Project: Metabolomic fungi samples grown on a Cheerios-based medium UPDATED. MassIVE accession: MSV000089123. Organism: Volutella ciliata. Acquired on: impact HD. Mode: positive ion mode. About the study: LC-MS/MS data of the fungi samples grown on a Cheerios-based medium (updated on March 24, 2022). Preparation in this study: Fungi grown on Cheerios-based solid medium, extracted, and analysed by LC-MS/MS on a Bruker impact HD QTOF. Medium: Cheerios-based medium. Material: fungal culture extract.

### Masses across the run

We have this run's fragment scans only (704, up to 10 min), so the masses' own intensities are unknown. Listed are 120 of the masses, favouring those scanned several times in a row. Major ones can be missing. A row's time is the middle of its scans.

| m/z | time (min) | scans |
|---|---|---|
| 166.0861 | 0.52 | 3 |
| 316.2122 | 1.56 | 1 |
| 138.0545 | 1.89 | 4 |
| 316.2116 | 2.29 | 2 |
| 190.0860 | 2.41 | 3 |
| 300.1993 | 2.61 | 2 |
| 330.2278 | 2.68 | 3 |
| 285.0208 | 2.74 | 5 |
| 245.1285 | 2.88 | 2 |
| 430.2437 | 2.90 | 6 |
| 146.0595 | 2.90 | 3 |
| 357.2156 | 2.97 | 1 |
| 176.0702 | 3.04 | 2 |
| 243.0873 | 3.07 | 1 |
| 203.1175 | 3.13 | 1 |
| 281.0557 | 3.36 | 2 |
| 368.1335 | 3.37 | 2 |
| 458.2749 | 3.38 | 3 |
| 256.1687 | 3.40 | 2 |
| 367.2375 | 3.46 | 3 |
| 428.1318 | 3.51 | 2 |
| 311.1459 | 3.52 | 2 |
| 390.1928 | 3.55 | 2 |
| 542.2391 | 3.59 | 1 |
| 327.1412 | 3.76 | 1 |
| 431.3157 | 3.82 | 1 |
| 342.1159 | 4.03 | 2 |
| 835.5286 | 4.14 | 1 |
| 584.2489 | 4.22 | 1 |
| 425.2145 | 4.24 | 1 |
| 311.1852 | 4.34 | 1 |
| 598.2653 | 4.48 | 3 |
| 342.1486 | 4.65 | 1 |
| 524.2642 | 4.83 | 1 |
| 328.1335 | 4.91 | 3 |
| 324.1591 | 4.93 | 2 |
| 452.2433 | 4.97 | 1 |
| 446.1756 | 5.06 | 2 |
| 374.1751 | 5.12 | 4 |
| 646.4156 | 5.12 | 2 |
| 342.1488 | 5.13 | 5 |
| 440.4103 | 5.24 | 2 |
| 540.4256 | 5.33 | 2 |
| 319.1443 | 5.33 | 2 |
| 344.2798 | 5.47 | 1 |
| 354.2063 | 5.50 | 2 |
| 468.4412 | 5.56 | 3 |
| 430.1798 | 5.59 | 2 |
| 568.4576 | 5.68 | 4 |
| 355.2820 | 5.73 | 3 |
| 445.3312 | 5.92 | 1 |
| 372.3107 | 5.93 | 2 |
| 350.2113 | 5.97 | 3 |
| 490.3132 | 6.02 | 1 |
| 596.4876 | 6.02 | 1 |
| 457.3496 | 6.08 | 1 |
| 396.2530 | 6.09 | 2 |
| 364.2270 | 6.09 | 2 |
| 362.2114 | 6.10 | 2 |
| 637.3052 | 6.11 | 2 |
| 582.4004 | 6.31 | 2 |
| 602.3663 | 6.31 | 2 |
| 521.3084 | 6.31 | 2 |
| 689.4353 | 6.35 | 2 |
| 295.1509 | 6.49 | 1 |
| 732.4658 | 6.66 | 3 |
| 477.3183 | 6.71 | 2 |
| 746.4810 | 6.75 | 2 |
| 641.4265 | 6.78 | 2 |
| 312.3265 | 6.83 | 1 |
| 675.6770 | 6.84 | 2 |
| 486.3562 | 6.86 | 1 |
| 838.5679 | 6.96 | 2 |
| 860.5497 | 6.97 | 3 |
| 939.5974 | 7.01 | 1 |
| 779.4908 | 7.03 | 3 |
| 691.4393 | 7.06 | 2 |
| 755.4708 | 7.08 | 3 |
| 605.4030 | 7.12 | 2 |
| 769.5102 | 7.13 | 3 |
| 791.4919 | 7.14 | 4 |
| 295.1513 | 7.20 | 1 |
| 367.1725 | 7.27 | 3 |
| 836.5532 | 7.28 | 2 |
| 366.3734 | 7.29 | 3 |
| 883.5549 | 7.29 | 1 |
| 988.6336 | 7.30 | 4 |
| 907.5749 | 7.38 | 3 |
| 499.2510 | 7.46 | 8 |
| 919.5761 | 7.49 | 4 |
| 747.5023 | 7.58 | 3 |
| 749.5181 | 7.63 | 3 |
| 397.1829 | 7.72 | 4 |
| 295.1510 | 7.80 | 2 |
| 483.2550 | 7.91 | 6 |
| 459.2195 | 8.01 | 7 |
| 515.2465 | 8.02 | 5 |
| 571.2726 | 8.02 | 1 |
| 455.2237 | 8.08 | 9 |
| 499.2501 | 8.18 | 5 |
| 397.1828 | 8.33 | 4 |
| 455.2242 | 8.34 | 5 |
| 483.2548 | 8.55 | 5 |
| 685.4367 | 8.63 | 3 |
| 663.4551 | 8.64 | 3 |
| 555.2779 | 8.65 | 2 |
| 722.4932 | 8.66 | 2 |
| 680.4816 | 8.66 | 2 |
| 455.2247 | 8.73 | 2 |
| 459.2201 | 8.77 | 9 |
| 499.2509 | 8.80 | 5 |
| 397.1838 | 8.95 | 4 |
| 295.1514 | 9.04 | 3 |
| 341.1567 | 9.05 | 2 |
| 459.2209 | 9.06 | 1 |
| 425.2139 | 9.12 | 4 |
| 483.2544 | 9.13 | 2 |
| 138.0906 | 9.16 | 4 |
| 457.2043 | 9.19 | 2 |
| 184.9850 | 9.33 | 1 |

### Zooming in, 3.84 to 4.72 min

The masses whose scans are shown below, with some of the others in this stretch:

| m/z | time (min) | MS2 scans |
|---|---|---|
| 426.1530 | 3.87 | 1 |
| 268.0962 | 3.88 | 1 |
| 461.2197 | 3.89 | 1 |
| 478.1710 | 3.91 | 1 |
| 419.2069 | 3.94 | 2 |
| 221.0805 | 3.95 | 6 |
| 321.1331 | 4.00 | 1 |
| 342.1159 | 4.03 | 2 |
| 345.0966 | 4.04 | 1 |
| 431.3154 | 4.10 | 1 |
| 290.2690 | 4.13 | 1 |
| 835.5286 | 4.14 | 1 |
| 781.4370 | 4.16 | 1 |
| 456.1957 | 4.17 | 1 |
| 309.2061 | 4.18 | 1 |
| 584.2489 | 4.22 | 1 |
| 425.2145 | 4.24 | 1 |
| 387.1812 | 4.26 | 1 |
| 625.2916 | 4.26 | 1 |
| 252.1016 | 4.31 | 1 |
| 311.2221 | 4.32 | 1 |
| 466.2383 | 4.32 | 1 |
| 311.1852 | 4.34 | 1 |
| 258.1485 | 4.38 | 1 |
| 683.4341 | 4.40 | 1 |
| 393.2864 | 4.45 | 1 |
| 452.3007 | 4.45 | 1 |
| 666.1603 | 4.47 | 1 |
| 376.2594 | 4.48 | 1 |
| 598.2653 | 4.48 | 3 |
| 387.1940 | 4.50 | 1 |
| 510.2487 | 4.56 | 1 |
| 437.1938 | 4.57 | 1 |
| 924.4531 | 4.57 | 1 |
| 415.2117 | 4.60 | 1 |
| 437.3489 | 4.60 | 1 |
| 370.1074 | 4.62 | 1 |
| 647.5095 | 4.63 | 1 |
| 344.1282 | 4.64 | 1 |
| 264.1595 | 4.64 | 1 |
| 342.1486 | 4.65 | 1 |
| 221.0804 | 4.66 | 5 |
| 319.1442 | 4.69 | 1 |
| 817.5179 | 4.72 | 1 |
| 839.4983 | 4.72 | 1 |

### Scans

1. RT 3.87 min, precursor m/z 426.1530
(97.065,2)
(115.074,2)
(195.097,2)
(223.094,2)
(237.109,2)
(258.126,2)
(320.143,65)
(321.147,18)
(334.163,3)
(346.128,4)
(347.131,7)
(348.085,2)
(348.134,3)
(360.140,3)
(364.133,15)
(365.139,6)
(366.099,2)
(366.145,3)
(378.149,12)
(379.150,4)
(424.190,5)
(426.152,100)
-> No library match. Ranked ion formulas (unconfirmed): C15H28N3O9S+ 0.08. Losses from the precursor: CH4S to 378.149.

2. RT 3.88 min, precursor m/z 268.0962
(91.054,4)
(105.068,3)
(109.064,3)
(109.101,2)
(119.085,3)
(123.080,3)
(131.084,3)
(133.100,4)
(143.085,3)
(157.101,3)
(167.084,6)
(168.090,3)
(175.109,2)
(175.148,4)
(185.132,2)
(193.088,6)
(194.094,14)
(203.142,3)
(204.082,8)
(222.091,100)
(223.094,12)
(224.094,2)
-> Likely formula C16H13NO3 ([M+H]+, ion C16H14NO3+).
Assigned peaks:
167.084 = C13H11+
222.091 = C15H12NO+

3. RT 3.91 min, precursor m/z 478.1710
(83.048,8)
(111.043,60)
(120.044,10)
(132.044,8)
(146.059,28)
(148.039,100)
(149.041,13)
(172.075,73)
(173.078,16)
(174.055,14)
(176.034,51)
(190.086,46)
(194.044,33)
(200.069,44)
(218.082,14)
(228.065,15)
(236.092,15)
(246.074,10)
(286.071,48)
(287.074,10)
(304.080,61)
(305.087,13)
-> Best ion formula, uncertain: C23H28NO10+.
Assigned peaks:
83.048 = C5H7O+
111.043 = C6H7O2+
120.044 = C7H6NO+
132.044 = C8H6NO+
146.059 = C9H8NO+
148.039 = C8H6NO2+
172.075 = C11H10NO+
174.055 = C10H8NO2+
176.034 = C9H6NO3+
190.086 = C11H12NO2+
194.044 = C9H8NO4+
200.069 = C12H10NO2+
228.065 = C13H10NO3+
246.074 = C13H12NO4+
286.071 = C15H12NO5+
304.080 = C15H14NO6+
305.087 = C15H15NO6+•

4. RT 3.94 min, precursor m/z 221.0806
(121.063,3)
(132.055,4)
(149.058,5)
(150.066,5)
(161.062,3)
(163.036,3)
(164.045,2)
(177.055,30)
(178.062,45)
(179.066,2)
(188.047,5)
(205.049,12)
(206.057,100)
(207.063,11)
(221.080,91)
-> [M+H]+ of C12H12O4; probably Eugenitin, COc1cc2oc(C)cc(=O)c2c(O)c1C or a near isomer. Class: Benzopyrans.
Assigned peaks:
177.055 = C10H9O3+
178.062 = C10H10O3+•
205.049 = C11H9O4+
206.057 = C11H10O4+•
221.080 = C12H13O4+ precursor
Chance of each structure for C12H12O4 [M+H]+:
Eugenitin, COc1cc2oc(C)cc(=O)c2c(O)c1C 37%
2,6-dimethyl-5-methoxyl-7-hydroxylchromone, COc1c(C)c(O)cc2oc(C)cc(=O)c12 6%
Isoeugenitin, COc1cc(O)c2c(=O)cc(C)oc2c1C 4%
other 53%

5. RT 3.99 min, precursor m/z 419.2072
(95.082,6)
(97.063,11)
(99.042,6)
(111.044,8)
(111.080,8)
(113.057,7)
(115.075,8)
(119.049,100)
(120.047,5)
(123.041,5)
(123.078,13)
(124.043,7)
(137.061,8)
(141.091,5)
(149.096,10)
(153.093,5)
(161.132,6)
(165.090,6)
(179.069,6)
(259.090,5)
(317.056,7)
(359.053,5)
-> Best ion formula, uncertain: C24H27N4O3+.
Assigned peaks:
111.044 = C6H7O2+
111.080 = C7H11O+
115.075 = C6H11O2+
119.049 = C8H7O+
141.091 = C8H13O2+
149.096 = C10H13O+
161.132 = C12H17+
165.090 = C10H13O2+
179.069 = C10H11O3+

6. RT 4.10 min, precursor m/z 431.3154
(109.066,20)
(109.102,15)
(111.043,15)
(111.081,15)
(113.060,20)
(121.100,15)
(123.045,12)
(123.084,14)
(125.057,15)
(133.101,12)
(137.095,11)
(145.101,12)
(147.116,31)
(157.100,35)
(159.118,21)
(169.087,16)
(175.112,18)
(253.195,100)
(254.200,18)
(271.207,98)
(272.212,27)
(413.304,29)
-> Likely formula C27H42O4 ([M+H]+, ion C27H43O4+).
Assigned peaks:
111.043 = C6H7O2+
111.081 = C7H11O+
113.060 = C6H9O2+
121.100 = C9H13+
133.101 = C10H13+
137.095 = C9H13O+
145.101 = C11H13+
147.116 = C11H15+
157.100 = C12H13+
175.112 = C12H15O+
253.195 = C19H25+
413.304 = C27H41O3+

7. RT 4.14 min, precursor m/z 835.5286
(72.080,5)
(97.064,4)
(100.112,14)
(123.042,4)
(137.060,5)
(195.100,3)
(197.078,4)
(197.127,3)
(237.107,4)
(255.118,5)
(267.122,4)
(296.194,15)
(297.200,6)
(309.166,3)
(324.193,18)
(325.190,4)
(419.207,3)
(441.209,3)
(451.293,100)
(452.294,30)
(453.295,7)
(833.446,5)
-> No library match. No formula scored well. By mass alone: 137.060 C8H9O2+, 100.112 C6H14N+, 72.080 C4H10N+.

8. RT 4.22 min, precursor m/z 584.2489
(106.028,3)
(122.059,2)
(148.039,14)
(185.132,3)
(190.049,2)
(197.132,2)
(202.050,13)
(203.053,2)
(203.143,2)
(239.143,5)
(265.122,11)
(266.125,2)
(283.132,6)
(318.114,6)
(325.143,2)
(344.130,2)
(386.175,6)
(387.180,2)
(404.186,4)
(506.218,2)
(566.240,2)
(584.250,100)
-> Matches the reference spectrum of Pyripyropene A. Formula C31H37NO10, ion [M+H]+, structure CC(=O)OCC1(C)C(OC(C)=O)CCC2(C)C1CC(OC(C)=O)C1(C)Oc3cc(-c4cccnc4)oc(=O)c3C(O)C21. Isomers are not excluded.
Assigned peaks:
106.028 = C6H4NO+
122.059 = C7H8NO+
148.039 = C8H6NO2+
185.132 = C14H17+
190.049 = C10H8NO3+
197.132 = C15H17+
202.050 = C11H8NO3+
203.143 = C14H19O+
239.143 = C17H19O+
265.122 = C18H17O2+
283.132 = C18H19O3+
325.143 = C20H21O4+
386.175 = C25H24NO3+
404.186 = C25H26NO4+
506.218 = C29H32NO7+
584.250 = C31H38NO10+ precursor

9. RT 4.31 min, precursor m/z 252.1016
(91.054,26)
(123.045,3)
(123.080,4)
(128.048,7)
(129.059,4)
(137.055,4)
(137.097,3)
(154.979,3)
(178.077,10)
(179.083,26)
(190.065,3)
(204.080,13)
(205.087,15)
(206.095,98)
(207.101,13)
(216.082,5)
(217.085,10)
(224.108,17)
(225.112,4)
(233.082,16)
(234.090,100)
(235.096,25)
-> Likely formula C16H13NO2 ([M+H]+, ion C16H14NO2+).
Assigned peaks:
91.054 = C7H7+
204.080 = C15H10N+
205.087 = C15H11N+•
206.095 = C15H12N+
233.082 = C16H11NO+•
234.090 = C16H12NO+

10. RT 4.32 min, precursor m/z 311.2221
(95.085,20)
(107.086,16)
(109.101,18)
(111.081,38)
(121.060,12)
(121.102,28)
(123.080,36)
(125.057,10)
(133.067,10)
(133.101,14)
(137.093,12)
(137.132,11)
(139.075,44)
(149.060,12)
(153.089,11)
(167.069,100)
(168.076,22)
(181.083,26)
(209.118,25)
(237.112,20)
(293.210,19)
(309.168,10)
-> The ion is C18H31O4+. A better scan would help confirm this.
Assigned peaks:
95.085 = C7H11+
107.086 = C8H11+
109.101 = C8H13+
121.102 = C9H13+
133.101 = C10H13+
137.132 = C10H17+
139.075 = C8H11O2+
167.069 = C9H11O3+
293.210 = C18H29O3+

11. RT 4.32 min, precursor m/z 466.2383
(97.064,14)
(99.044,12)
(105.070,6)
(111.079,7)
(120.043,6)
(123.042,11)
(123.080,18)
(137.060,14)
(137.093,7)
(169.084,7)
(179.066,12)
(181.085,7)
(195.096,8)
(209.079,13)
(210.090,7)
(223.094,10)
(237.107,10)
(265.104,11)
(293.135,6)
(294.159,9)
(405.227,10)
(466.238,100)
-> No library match. No formula scored well. By mass alone: 137.060 C8H9O2+, 105.070 C8H9+, 99.044 C5H7O2+.

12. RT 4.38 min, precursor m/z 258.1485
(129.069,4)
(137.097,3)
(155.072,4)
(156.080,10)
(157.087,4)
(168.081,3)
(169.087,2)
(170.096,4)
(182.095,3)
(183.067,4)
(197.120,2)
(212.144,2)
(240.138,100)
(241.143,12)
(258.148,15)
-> Likely formula C16H19NO2 ([M+H]+, ion C16H20NO2+).
Assigned peaks:
129.069 = C10H9+
156.080 = C11H10N+
170.096 = C12H12N+
240.138 = C16H18NO+
258.148 = C16H20NO2+ precursor

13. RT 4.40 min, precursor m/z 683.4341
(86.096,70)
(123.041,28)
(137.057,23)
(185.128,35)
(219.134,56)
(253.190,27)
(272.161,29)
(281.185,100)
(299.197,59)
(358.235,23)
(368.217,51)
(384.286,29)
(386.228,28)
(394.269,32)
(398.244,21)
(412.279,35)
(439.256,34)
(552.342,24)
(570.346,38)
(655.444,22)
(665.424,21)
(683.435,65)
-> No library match. No formula scored well. Losses from the precursor: H2O to 665.424. By mass alone: 86.096 C5H12N+.

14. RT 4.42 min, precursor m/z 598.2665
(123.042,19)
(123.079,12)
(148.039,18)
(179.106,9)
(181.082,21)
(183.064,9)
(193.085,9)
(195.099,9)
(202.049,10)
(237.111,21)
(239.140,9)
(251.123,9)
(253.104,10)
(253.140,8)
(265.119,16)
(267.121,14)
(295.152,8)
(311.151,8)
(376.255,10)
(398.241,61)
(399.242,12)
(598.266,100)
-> The ion is C32H40NO10+. A better scan would help confirm this.

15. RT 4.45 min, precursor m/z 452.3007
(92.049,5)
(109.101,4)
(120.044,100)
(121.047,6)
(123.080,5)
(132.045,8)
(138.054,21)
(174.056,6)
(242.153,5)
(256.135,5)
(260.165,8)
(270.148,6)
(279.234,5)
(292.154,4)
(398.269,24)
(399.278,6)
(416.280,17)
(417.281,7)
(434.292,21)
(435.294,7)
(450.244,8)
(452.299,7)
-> Best ion formula, uncertain: C25H42NO6+.
Assigned peaks:
92.049 = C6H6N+
109.101 = C8H13+
120.044 = C7H6NO+
132.045 = C8H6NO+
138.054 = C7H8NO2+
242.153 = C16H20NO+
292.154 = C16H22NO4+
398.269 = C25H36NO3+
416.280 = C25H38NO4+
452.299 = C25H42NO6+ precursor

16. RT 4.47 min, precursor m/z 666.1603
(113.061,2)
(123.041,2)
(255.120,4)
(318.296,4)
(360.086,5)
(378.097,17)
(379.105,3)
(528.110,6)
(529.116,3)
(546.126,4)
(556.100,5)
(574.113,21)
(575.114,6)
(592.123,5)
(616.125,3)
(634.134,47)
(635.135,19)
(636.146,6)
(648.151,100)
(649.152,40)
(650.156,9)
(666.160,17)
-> Best ion formula, uncertain: C36H28NO12+. Another ion of the same compound would help confirm this.
Assigned peaks:
360.086 = C21H14NO5+
378.097 = C21H16NO6+
528.110 = C25H22NO12+
556.100 = C33H18NO8+
574.113 = C33H20NO9+
592.123 = C33H22NO10+
634.134 = C35H24NO11+
636.146 = C35H26NO11+
666.160 = C36H28NO12+ precursor

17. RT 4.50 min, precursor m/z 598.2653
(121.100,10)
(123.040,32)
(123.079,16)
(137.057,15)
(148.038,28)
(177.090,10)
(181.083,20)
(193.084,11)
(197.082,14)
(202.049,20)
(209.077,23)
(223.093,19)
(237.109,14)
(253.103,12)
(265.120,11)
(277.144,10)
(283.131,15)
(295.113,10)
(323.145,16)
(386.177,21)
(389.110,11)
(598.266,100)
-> The ion is C32H40NO10+. A better scan would help confirm this.

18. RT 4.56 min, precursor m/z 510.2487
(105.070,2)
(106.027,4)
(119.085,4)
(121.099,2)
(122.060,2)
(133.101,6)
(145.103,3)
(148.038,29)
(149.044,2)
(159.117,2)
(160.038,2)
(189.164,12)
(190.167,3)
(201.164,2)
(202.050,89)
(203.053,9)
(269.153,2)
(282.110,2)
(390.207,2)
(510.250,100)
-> The ion is C29H36NO7+.
Assigned peaks:
119.085 = C9H11+
133.101 = C10H13+
148.038 = C8H6NO2+
189.164 = C14H21+
202.050 = C11H8NO3+
510.250 = C29H36NO7+ precursor

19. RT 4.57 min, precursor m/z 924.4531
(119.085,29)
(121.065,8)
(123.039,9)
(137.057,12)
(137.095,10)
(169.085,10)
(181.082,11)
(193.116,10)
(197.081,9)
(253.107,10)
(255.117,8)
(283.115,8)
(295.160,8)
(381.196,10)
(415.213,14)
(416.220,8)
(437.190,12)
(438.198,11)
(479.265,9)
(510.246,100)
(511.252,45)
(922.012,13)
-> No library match. No formula scored well. By mass alone: 121.065 C8H9O+, 119.085 C9H11+.

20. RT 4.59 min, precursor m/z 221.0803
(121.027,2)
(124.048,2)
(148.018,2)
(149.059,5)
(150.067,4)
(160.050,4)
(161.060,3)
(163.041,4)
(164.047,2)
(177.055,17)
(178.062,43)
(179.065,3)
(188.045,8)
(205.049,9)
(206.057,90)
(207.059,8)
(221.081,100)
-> [M+H]+ of C12H12O4; probably Eugenitin, COc1cc2oc(C)cc(=O)c2c(O)c1C or a near isomer. Class: Benzopyrans.
Assigned peaks:
149.059 = C9H9O2+
178.062 = C10H10O3+•
205.049 = C11H9O4+
206.057 = C11H10O4+•
221.081 = C12H13O4+ precursor
Chance of each structure for C12H12O4 [M+H]+:
Eugenitin, COc1cc2oc(C)cc(=O)c2c(O)c1C 37%
2,6-dimethyl-5-methoxyl-7-hydroxylchromone, COc1c(C)c(O)cc2oc(C)cc(=O)c12 6%
Isoeugenitin, COc1cc(O)c2c(=O)cc(C)oc2c1C 4%
other 53%

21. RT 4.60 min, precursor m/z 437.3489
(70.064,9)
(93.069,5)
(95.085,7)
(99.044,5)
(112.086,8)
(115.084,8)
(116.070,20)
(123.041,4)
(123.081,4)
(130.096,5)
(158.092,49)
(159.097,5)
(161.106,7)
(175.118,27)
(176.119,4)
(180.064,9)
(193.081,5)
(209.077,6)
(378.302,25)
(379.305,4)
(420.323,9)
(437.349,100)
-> Likely formula C24H44N4O3 ([M+H]+, ion C24H45N4O3+).
Assigned peaks:
70.064 = C4H8N+
93.069 = C7H9+
95.085 = C7H11+
99.044 = C5H7O2+
112.086 = C5H10N3+
116.070 = C5H10NO2+
130.096 = C5H12N3O+
158.092 = C6H12N3O2+
161.106 = C10H13N2+
175.118 = C6H15N4O2+
180.064 = C9H10NO3+
437.349 = C24H45N4O3+ precursor

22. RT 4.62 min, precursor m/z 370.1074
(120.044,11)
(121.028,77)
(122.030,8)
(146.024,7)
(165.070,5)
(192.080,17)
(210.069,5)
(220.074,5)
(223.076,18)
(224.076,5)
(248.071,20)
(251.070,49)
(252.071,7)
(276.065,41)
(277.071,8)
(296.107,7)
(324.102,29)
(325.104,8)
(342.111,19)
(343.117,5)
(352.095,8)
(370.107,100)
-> Best ion formula, uncertain: C23H16NO4+.
Assigned peaks:
120.044 = C7H6NO+
121.028 = C7H5O2+
165.070 = C13H9+
192.080 = C14H10N+
220.074 = C15H10NO+
251.070 = C16H11O3+
276.065 = C17H10NO3+
296.107 = C21H14NO+
324.102 = C22H14NO2+
342.111 = C22H16NO3+
352.095 = C23H14NO3+
370.107 = C23H16NO4+ precursor

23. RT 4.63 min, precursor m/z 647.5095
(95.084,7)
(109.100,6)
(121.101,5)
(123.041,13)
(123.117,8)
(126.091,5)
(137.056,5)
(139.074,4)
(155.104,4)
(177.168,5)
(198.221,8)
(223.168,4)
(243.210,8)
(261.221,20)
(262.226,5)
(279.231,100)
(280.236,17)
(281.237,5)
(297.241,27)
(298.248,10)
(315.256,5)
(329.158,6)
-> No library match. No formula scored well. By mass alone: 123.117 C9H15+, 109.100 C8H13+.

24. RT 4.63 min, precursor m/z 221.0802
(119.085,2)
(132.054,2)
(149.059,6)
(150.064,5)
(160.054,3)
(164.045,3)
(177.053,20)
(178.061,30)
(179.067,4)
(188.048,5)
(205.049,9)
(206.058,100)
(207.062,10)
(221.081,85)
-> The ion is C12H13O4+. A better scan would help confirm this.

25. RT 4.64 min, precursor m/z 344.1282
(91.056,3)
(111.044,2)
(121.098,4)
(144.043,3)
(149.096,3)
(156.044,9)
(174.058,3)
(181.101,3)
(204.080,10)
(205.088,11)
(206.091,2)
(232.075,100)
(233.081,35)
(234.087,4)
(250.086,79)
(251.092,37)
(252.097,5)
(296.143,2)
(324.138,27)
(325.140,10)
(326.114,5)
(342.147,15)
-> Best ion formula, uncertain: C22H18NO3+.
Assigned peaks:
156.044 = C10H6NO+
204.080 = C15H10N+
205.088 = C15H11N+•
232.075 = C16H10NO+
250.086 = C16H12NO2+
251.092 = C16H13NO2+•

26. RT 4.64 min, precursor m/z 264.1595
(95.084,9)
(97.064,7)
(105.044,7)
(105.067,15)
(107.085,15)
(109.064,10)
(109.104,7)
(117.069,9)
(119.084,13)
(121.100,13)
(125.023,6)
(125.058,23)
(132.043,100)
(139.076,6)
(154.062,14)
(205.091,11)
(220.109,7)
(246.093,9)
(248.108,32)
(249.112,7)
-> Likely formula C15H21NO3 ([M+H]+, ion C15H22NO3+).
Assigned peaks:
95.084 = C7H11+
97.064 = C6H9O+
107.085 = C8H11+
109.064 = C7H9O+
117.069 = C9H9+
121.100 = C9H13+
125.023 = C6H5O3+
132.043 = C8H6NO+
154.062 = C8H10O3+•

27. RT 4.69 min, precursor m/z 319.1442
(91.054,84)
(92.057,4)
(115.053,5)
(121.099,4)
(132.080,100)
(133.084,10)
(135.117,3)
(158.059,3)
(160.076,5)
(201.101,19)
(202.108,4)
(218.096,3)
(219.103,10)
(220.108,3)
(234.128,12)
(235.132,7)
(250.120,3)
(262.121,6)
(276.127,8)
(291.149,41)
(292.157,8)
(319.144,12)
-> Likely formula C20H18N2O2 ([M+H]+, ion C20H19N2O2+).
Assigned peaks:
91.054 = C7H7+
115.053 = C9H7+
132.080 = C9H10N+
160.076 = C10H10NO+
201.101 = C12H13N2O+
262.121 = C18H16NO+
291.149 = C19H19N2O+
319.144 = C20H19N2O2+ precursor
Chance of each structure for C20H18N2O2 [M+H]+:
3,6-dibenzylidene-1,4-dimethylpiperazine-2,5-dione, Cn1c(=O)c(=Cc2ccccc2)n(C)c(=O)c1=Cc1ccccc1 48%
other 52%

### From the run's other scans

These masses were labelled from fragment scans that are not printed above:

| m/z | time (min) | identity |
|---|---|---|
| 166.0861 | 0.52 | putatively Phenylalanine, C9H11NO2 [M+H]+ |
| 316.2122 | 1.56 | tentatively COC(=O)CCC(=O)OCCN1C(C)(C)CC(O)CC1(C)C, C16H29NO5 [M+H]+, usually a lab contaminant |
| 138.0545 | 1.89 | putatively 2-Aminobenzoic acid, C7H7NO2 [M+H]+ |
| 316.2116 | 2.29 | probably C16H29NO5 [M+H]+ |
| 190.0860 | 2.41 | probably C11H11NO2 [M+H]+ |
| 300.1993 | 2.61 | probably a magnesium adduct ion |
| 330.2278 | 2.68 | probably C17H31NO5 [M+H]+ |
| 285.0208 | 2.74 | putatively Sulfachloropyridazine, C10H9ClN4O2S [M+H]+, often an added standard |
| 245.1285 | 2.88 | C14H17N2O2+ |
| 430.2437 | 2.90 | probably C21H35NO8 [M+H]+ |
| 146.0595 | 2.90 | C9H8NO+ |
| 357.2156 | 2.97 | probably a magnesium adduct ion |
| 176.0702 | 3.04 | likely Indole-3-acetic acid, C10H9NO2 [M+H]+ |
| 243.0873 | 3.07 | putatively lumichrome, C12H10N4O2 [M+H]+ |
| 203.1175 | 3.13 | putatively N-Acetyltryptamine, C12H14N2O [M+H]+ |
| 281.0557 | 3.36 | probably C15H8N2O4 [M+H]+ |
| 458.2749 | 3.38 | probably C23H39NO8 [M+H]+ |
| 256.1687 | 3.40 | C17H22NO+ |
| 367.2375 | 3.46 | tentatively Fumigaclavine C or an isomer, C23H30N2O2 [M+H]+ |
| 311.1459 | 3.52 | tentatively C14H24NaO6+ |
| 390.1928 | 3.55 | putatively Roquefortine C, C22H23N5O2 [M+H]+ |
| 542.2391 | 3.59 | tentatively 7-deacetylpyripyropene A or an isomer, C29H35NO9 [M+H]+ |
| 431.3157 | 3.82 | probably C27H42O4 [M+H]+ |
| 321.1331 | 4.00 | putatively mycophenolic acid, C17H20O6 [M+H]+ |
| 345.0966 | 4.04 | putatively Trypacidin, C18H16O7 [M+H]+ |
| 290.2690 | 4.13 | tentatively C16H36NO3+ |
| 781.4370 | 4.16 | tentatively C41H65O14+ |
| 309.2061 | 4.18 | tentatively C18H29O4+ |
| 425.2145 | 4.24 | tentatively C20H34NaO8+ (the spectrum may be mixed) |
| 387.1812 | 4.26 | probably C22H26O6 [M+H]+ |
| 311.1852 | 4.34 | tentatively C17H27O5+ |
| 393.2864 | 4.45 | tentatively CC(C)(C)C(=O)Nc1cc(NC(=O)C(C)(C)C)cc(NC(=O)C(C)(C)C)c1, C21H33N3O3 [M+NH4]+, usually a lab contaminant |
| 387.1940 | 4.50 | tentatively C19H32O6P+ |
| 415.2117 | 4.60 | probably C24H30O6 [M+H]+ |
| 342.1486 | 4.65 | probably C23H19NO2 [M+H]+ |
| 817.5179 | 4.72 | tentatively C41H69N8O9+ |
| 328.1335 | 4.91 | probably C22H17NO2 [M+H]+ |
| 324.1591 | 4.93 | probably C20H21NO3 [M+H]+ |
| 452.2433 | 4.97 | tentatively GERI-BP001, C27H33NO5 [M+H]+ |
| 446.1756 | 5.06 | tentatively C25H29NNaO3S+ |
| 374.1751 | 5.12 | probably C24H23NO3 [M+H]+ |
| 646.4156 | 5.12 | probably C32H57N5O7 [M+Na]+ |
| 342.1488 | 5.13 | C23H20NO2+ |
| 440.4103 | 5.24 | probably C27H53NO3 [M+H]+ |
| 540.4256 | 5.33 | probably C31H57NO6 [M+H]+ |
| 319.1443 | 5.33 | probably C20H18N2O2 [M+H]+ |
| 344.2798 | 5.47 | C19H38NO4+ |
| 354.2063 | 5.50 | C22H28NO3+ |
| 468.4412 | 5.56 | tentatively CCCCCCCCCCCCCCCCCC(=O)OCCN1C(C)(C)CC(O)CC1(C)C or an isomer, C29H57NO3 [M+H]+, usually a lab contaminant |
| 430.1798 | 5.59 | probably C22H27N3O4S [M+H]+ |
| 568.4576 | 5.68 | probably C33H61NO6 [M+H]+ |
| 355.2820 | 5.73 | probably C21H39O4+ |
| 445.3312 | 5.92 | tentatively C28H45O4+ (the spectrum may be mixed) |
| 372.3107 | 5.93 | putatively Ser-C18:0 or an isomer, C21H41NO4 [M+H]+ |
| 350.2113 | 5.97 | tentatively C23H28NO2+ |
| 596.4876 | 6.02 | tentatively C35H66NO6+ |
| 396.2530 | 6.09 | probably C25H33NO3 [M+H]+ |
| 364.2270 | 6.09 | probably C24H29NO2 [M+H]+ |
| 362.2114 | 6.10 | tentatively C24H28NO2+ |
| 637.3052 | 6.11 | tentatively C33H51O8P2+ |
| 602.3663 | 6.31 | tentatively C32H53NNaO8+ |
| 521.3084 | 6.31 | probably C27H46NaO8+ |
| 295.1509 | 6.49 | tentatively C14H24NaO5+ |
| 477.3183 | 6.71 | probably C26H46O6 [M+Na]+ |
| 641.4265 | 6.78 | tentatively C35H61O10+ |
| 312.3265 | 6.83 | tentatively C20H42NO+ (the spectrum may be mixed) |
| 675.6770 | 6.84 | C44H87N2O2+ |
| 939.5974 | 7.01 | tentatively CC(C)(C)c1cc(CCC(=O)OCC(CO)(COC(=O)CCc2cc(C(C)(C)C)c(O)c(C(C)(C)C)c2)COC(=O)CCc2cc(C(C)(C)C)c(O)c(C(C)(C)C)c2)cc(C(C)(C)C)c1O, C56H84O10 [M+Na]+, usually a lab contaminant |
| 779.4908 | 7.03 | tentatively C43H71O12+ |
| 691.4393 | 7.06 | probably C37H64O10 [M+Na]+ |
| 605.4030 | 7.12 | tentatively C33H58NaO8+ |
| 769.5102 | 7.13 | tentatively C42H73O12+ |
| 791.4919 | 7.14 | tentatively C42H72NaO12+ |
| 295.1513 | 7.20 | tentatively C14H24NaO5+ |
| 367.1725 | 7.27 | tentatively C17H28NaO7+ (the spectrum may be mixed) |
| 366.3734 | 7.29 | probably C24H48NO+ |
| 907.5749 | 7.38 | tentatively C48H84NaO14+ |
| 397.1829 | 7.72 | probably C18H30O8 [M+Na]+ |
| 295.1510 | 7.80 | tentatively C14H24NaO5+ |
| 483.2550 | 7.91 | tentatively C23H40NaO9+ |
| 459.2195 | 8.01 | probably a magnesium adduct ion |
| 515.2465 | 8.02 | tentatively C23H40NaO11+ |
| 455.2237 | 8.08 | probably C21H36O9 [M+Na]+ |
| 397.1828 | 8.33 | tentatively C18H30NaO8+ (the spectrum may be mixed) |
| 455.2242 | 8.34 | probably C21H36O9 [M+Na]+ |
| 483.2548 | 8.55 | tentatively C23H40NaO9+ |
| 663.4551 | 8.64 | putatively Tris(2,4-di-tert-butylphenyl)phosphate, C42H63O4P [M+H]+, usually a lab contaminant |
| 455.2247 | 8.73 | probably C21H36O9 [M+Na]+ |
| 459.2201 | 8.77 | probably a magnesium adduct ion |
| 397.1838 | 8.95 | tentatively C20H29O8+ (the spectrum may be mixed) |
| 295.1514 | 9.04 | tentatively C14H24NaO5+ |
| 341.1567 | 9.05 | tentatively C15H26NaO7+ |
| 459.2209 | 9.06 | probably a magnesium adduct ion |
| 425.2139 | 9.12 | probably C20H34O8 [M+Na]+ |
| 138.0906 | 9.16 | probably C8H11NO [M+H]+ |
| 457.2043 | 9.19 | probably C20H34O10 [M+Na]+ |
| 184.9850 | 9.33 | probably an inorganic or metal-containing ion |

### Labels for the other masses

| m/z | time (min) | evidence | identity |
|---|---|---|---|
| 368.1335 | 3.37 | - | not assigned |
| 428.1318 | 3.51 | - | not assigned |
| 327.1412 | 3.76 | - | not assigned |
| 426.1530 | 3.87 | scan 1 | not assigned |
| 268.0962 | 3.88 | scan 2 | probably C16H13NO3 [M+H]+ |
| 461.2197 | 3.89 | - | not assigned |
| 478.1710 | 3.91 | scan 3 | tentatively C23H28NO10+ |
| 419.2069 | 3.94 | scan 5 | tentatively C24H27N4O3+ |
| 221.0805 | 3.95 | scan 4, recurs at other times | likely Eugenitin or an isomer, C12H12O4 [M+H]+ (perhaps background, or a peak's tail) |
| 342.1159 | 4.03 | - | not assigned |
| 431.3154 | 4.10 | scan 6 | probably C27H42O4 [M+H]+ |
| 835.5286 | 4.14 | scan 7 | not assigned |
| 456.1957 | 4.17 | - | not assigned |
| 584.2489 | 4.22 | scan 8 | putatively Pyripyropene A, C31H37NO10 [M+H]+ |
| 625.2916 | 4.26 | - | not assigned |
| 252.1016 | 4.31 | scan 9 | probably C16H13NO2 [M+H]+ |
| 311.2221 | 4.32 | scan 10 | probably C18H31O4+ |
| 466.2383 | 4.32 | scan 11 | not assigned |
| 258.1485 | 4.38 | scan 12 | probably C16H19NO2 [M+H]+ |
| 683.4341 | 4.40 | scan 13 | not assigned |
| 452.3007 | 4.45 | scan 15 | tentatively C25H42NO6+ |
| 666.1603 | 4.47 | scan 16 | tentatively C36H28NO12+ |
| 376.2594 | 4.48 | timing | probably [M+H]+ of the molecule that gives 393.2864 (C21H33N3O3), usually a lab contaminant |
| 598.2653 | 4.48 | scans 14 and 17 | probably C32H40NO10+ |
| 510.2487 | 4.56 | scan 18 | C29H36NO7+ |
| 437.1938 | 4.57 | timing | probably [M+Na]+ of the molecule that gives 415.2117 (C24H30O6) |
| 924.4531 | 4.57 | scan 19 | not assigned |
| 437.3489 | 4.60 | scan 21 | probably C24H44N4O3 [M+H]+ |
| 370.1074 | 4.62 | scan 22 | tentatively C23H16NO4+ |
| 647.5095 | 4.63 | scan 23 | not assigned |
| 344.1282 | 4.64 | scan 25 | tentatively C22H18NO3+ |
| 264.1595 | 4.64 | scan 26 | probably C15H21NO3 [M+H]+ |
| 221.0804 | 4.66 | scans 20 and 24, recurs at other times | likely Eugenitin or an isomer, C12H12O4 [M+H]+ (perhaps background, or a peak's tail) |
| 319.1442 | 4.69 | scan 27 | probably C20H18N2O2 [M+H]+ |
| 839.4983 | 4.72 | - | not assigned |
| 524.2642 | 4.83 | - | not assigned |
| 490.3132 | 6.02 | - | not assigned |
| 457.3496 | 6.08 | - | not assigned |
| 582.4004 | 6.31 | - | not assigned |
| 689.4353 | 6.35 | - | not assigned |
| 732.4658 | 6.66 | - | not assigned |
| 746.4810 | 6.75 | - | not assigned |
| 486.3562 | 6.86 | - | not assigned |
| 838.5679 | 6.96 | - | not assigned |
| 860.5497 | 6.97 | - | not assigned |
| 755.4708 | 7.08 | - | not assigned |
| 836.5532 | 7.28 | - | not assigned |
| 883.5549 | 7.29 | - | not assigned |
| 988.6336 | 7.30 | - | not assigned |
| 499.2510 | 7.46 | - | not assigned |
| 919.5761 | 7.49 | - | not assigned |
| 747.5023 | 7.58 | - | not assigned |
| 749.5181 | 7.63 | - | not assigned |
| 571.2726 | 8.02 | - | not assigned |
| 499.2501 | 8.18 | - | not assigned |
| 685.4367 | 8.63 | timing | probably [M+Na]+ of the molecule that gives 663.4551 (putatively Tris(2,4-di-tert-butylphenyl)phosphate), usually a lab contaminant |
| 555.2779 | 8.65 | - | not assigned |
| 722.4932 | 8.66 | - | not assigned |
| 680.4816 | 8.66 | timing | probably [M+NH4]+ of the molecule that gives 663.4551 (putatively Tris(2,4-di-tert-butylphenyl)phosphate), usually a lab contaminant |
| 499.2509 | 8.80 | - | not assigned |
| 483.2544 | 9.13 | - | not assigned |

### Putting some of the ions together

- At 4.45 min, 2 masses probably come from one molecule, tentatively CC(C)(C)C(=O)Nc1cc(NC(=O)C(C)(C)C)cc(NC(=O)C(C)(C)C)c1 (C21H33N3O3), usually a lab contaminant: 393.2864 [M+NH4]+ and 376.2594 [M+H]+.
- At 4.60 min, 2 masses probably come from one molecule, C24H30O6: 415.2117 [M+H]+ and 437.1938 [M+Na]+.
- At 8.64 min, 3 masses probably come from one molecule, putatively Tris(2,4-di-tert-butylphenyl)phosphate (C42H63O4P), usually a lab contaminant: 663.4551 [M+H]+, 685.4367 [M+Na]+ and 680.4816 [M+NH4]+.